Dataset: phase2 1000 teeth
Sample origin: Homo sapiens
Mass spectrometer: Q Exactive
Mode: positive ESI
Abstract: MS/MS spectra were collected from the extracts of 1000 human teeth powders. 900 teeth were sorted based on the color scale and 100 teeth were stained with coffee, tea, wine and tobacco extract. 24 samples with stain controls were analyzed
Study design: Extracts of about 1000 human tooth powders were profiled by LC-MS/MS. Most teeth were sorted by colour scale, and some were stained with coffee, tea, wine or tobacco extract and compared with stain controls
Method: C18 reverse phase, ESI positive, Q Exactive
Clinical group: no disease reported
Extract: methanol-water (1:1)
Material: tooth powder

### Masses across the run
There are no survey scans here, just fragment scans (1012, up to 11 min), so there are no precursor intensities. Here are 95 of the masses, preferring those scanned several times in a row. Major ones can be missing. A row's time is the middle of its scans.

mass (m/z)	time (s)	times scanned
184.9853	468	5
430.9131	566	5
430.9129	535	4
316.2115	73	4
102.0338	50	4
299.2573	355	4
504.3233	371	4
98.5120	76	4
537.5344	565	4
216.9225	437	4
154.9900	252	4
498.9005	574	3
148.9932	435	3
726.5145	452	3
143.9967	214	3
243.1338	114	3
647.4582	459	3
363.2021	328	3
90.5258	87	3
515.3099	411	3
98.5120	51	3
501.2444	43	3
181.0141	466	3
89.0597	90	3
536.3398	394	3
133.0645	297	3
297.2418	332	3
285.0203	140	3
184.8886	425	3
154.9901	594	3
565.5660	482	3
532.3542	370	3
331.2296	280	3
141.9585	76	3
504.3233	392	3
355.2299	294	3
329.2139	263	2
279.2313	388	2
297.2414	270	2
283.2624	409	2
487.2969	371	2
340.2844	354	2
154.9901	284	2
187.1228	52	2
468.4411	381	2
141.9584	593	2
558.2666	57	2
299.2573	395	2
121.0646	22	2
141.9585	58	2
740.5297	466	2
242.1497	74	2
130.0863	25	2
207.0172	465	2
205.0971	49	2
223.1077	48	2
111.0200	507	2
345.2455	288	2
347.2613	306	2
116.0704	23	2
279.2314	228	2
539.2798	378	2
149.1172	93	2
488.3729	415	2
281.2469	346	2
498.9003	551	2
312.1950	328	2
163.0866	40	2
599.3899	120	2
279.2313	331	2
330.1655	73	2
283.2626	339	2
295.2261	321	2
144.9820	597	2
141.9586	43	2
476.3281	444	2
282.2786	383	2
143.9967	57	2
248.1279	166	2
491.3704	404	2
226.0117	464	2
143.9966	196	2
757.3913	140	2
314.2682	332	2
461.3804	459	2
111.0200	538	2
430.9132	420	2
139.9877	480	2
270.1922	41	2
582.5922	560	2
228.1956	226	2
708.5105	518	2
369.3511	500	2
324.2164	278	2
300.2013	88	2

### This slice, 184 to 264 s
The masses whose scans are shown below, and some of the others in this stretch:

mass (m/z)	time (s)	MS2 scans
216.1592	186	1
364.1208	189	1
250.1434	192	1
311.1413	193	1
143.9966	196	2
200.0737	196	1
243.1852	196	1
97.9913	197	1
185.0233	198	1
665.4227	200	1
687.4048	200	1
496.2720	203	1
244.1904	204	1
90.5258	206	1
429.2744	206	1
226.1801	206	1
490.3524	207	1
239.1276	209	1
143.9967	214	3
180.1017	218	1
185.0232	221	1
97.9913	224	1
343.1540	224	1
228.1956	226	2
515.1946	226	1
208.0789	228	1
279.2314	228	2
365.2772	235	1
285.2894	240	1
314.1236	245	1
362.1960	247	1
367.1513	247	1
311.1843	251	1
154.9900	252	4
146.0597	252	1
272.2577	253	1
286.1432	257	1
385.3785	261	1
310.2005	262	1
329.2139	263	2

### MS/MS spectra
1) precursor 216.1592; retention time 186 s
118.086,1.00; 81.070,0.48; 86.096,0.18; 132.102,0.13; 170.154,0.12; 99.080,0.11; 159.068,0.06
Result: Ion C11H22NO3+, likely [M+H]+ of C11H21NO3; structure open. (p = 0.92). Likely class: Carboxylic acids and derivatives.
Peaks:
  81.070 C6H9+
  86.096 C5H12N+
  99.080 C6H11O+
  118.086 C5H12NO2+ loss of C6H10O
  132.102 C6H14NO2+ loss of C5H8O
  170.154 C10H20NO+ loss of CH2O2

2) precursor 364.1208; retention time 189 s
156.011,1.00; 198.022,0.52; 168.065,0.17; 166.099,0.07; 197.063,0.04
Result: Best formula C18H21NO5S as [M+H]+; not identified further.
Peaks:
  156.011 C6H6NO2S+
  168.065 C8H10NO3+
  198.022 C8H8NO3S+

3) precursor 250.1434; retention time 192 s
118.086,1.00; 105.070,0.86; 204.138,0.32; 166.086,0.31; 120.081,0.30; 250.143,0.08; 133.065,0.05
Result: Ion formula C14H20NO3+; adduct and structure open. (p = 1.00). Likely class: Carboxylic acids and derivatives.
Peaks:
  105.070 C8H9+
  118.086 C5H12NO2+
  120.081 C8H10N+
  133.065 C9H9O+
  166.086 C9H12NO2+ loss of C5H8O
  204.138 C13H18NO+ loss of CH2O2
  250.143 C14H20NO3+ precursor

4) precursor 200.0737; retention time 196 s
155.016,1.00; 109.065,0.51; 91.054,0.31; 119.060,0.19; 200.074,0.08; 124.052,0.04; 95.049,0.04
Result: Ion formula C9H14NO2S+; adduct and structure open. (p = 1.00).
Peaks:
  91.054 C7H7+
  109.065 C7H9O+ loss of C2H5NOS
  155.016 C7H7O2S+ loss of C2H7N
  200.074 C9H14NO2S+ precursor

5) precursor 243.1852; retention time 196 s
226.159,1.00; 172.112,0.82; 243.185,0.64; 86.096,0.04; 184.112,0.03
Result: Ion C16H23N2+, likely [M+H]+ of C16H22N2; structure open. (p = 0.97).
Peaks:
  86.096 C5H12N+
  172.112 C12H14N+ loss of C4H9N
  226.159 C16H20N+ loss of NH3
  243.185 C16H23N2+ precursor

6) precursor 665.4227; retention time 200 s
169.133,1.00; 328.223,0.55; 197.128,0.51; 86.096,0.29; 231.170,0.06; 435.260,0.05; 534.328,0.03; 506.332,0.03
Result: Ion C33H57N6O8+, likely [M+H]+ of C33H56N6O8; structure open. (p = 0.98). Likely class: Polypeptides.
Peaks:
  86.096 C5H12N+
  169.133 C9H17N2O+
  197.128 C10H17N2O2+
  231.170 C11H23N2O3+
  328.223 C16H30N3O4+
  435.260 C22H35N4O5+

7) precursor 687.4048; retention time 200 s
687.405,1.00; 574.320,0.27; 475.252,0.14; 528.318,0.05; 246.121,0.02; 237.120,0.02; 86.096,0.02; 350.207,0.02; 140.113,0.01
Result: Elutes with scan 6, and together they fit one molecule, C33H56N6O8, as [M+H]+ there and [M+Na]+ here. That would make the ion C33H56N6NaO8+.
Peaks:
  86.096 C5H12N+
  246.121 C11H17N3NaO2+
  574.320 C27H45N5NaO7+
  687.405 C33H56N6NaO8+ precursor

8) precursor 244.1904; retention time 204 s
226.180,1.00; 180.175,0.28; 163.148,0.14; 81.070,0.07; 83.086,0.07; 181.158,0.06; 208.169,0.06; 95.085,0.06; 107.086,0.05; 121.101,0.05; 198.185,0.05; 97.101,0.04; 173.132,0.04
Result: Ion C13H26NO3+, likely [M+H]+ of C13H25NO3; structure open. (p = 0.99). Likely class: Fatty Acyls.
Peaks:
  81.070 C6H9+
  83.086 C6H11+
  95.085 C7H11+
  97.101 C7H13+
  107.086 C8H11+
  121.101 C9H13+
  163.148 C12H19+
  173.132 C13H17+
  180.175 C12H22N+ loss of CH2O2 + H2O
  181.158 C12H21O+ loss of CH5NO2
  198.185 C12H24NO+ loss of CH2O2
  208.169 C13H22NO+ loss of 2 H2O
  226.180 C13H24NO2+ loss of H2O
Candidates for C13H25NO3 [M+H]+, with the chance of each:
  0.21 13-amino-13-oxotridecanoic acid, NC(=O)CCCCCCCCCCCC(=O)O (in silico)
  0.79 none of these

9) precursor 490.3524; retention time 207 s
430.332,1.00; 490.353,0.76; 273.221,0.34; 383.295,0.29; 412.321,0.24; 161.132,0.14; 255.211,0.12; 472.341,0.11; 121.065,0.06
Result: Ion formula C29H48NO5+; adduct and structure open. (p = 0.99). Likely class: Steroids and steroid derivatives.
Peaks:
  121.065 C8H9O+
  161.132 C12H17+
  255.211 C19H27+
  273.221 C19H29O+
  383.295 C26H39O2+
  412.321 C27H42NO2+ loss of C2H6O3
  430.332 C27H44NO3+ loss of C2H4O2
  472.341 C29H46NO4+ loss of H2O
  490.353 C29H48NO5+ precursor

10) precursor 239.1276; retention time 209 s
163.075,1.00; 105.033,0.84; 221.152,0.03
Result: Ion C13H19O4+, likely [M+H]+ of C13H18O4; structure open. (p = 0.98). Likely class: Benzene and substituted derivatives.
Peaks:
  105.033 C7H5O+
  163.075 C10H11O2+ loss of C3H8O2

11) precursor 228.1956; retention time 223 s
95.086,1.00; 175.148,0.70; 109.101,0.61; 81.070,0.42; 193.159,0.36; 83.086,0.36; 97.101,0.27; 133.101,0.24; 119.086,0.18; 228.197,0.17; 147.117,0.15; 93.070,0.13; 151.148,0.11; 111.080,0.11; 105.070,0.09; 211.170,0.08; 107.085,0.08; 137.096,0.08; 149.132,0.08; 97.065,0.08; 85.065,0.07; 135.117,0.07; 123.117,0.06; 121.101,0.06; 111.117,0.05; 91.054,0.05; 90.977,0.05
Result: Ion formula C13H26NO2+; adduct and structure open. (p = 1.00). Likely class: Fatty Acyls.
Peaks:
  81.070 C6H9+
  83.086 C6H11+
  85.065 C5H9O+
  91.054 C7H7+
  93.070 C7H9+
  95.086 C7H11+
  97.065 C6H9O+
  97.101 C7H13+
  105.070 C8H9+
  107.085 C8H11+
  109.101 C8H13+
  111.080 C7H11O+
  111.117 C8H15+
  119.086 C9H11+
  121.101 C9H13+
  123.117 C9H15+
  133.101 C10H13+
  135.117 C10H15+
  147.117 C11H15+
  149.132 C11H17+
  151.148 C11H19+ loss of C2H7NO2
  175.148 C13H19+ loss of 2 H2O + NH3
  193.159 C13H21O+ loss of H2O + NH3
  211.170 C13H23O2+ loss of NH3
  228.197 C13H26NO2+ precursor

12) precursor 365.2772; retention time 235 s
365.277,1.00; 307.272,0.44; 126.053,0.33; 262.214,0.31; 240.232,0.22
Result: Lauramidopropyl betaine, CCCCCCCCCCCC(=O)NCCC[N+](C)(C)CC(=O)[O-] or a close isomer (C19H38N2O3, [M+Na]+). (p = 0.94). Likely class: Carboxylic acids and derivatives.
Peaks:
  126.053 C4H9NNaO2+
  240.232 C15H30NO+
  262.214 C15H29NNaO+
  307.272 C17H36N2NaO+ loss of C2H2O2
  365.277 C19H38N2NaO3+ precursor

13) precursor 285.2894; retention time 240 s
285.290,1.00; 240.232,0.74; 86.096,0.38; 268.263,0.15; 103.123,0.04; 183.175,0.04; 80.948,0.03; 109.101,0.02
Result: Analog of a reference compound (CCCCCCCCCC(=O)NCCCCCN); mass difference +28.0313, +C2H4. Formula C17H36N2O, [M+H]+. Suggests C2H4 more (chain two carbons longer, or two methyls). The formula is firmer than the structure.
Peaks:
  86.096 C5H12N+
  103.123 C5H15N2+
  109.101 C8H13+
  183.175 C12H23O+
  240.232 C15H30NO+ loss of C2H7N
  268.263 C17H34NO+ loss of NH3
  285.290 C17H37N2O+ precursor

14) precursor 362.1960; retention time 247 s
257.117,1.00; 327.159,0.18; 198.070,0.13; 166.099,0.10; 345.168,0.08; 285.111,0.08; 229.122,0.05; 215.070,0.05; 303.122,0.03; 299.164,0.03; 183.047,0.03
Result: Ion C20H28NO5+, likely [M+NH4]+ of C20H24O5; structure open. (p = 0.93).
Peaks:
  215.070 C13H11O3+
  229.122 C15H17O2+
  257.117 C16H17O3+
  285.111 C17H17O4+
  327.159 C20H23O4+ loss of H2O + NH3
Candidates for C20H24O5 [M+NH4]+, with the chance of each:
  0.14 rosmadial, CC(C)c1cc(C=O)c2c(c1O)OC(=O)C21CCCC(C)(C)C1C=O
  0.04 CC(C)c1cc2c(c(O)c1O)CC1(C)OC(=O)CC(C)(C)C1=CC2=O
  0.82 none of these

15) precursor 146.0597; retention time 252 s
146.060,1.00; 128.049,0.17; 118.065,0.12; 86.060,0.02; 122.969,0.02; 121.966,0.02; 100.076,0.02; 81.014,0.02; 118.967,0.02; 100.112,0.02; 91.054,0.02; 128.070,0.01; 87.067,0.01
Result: Best ion formula, uncertain: C9H8NO+. This spectrum alone may not be enough to confirm it. (p = 0.80).
Peaks:
  91.054 C7H7+ loss of C2HNO
  118.065 C8H8N+ loss of CO
  128.049 C9H6N+ loss of H2O
  146.060 C9H8NO+ precursor

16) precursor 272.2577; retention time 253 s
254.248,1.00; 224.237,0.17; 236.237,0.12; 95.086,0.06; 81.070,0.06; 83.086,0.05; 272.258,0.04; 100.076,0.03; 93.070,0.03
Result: Ion C16H34NO2+, likely [M+H]+ of C16H33NO2; structure open. (p = 0.99).
Peaks:
  81.070 C6H9+
  83.086 C6H11+
  95.086 C7H11+
  224.237 C15H30N+ loss of CH4O2
  236.237 C16H30N+ loss of 2 H2O
  254.248 C16H32NO+ loss of H2O
  272.258 C16H34NO2+ precursor

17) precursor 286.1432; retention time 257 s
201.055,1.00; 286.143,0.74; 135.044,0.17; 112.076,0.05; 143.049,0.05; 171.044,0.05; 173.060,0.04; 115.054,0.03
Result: C17H19NO3, seen as [M+H]+. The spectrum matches Piperine, c1(C=CC=CC(=O)N2CCCCC2)ccc2c(c1)OCO2 (MSI level 2). Belongs to Alkaloids and derivatives.
Peaks:
  112.076 C6H10NO+ (*C(=O)N1CCCCC1)
  115.054 C9H7+
  135.044 C8H7O2+
  143.049 C10H7O+
  171.044 C11H7O2+
  173.060 C11H9O2+ (*C=CC=Cc1ccc2c(c1)OCO2)
  201.055 C12H9O3+ (*C(=O)C=CC=Cc1ccc2c(c1)OCO2)
  286.143 C17H20NO3+ precursor

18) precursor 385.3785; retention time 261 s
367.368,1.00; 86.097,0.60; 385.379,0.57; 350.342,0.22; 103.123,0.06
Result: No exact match. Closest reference: 3-hydroxylauroyl cadaverine, CCCCCCCCCC(O)CC(=O)NCCCCCN ([M+H]+ 301.2850), shifted by +84.0939 (+C6H12). So [M+H]+ of C23H48N2O2. Reads as C6H12 more (longer chain). The link is tentative.
Peaks:
  86.097 C5H12N+
  103.123 C5H15N2+
  350.342 C23H44NO+ loss of H2O + NH3
  367.368 C23H47N2O+ loss of H2O
  385.379 C23H49N2O2+ precursor

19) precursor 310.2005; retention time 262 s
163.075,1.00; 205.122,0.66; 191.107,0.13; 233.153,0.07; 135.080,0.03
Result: Best ion formula, uncertain: C17H28NO4+. This ion alone may not settle the call. (p = 0.59).
Peaks:
  163.075 C10H11O2+
  191.107 C12H15O2+
  205.122 C13H17O2+
  233.153 C15H21O2+ loss of C2H7NO2

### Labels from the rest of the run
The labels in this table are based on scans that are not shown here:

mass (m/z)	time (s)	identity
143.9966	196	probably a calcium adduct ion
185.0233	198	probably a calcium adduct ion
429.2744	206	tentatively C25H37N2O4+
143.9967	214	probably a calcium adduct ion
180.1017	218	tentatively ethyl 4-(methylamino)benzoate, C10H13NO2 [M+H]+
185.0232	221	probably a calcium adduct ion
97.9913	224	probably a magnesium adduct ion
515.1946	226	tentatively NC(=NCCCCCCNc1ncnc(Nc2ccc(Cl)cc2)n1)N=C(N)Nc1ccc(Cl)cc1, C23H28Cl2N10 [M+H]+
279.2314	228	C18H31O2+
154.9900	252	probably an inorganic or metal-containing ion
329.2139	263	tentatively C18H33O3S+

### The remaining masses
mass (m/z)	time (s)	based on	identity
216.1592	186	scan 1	probably C11H21NO3 [M+H]+
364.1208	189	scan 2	probably C18H21NO5S [M+H]+
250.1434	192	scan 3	C14H20NO3+
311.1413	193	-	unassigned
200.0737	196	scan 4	C9H14NO2S+
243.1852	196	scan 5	probably C16H22N2 [M+H]+
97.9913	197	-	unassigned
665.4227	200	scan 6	probably C33H56N6O8 [M+H]+
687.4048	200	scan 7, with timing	probably [M+Na]+ of the molecule that gives 665.4227 (C33H56N6O8)
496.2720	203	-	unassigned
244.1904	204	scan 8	probably C13H25NO3 [M+H]+
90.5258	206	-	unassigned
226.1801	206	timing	probably [M+H-H2O]+ of the molecule that gives 244.1904 (C13H25NO3)
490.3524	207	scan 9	C29H48NO5+
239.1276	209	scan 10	probably C13H18O4 [M+H]+
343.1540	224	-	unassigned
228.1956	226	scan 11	C13H26NO2+
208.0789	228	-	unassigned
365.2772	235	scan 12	Lauramidopropyl betaine or an isomer, C19H38N2O3 [M+Na]+, usually a lab contaminant
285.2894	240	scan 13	probably C17H36N2O [M+H]+
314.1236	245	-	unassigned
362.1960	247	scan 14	probably C20H24O5 [M+NH4]+
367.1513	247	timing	probably [M+Na]+ of the molecule that gives 362.1960 (C20H24O5)
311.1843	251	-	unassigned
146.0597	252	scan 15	tentatively C9H8NO+
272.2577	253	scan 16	probably C16H33NO2 [M+H]+
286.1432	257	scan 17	putatively Piperine, C17H19NO3 [M+H]+
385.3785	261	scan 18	probably C23H48N2O2 [M+H]+
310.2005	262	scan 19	tentatively C17H28NO4+

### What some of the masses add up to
- At 200 s, 2 masses probably come from one molecule, C33H56N6O8: 665.4227 [M+H]+ and 687.4048 [M+Na]+.
- At 204 s, 2 masses probably come from one molecule, C13H25NO3: 244.1904 [M+H]+ and 226.1801 [M+H-H2O]+.
- At 247 s, 2 masses probably come from one molecule, C20H24O5: 362.1960 [M+NH4]+ and 367.1513 [M+Na]+.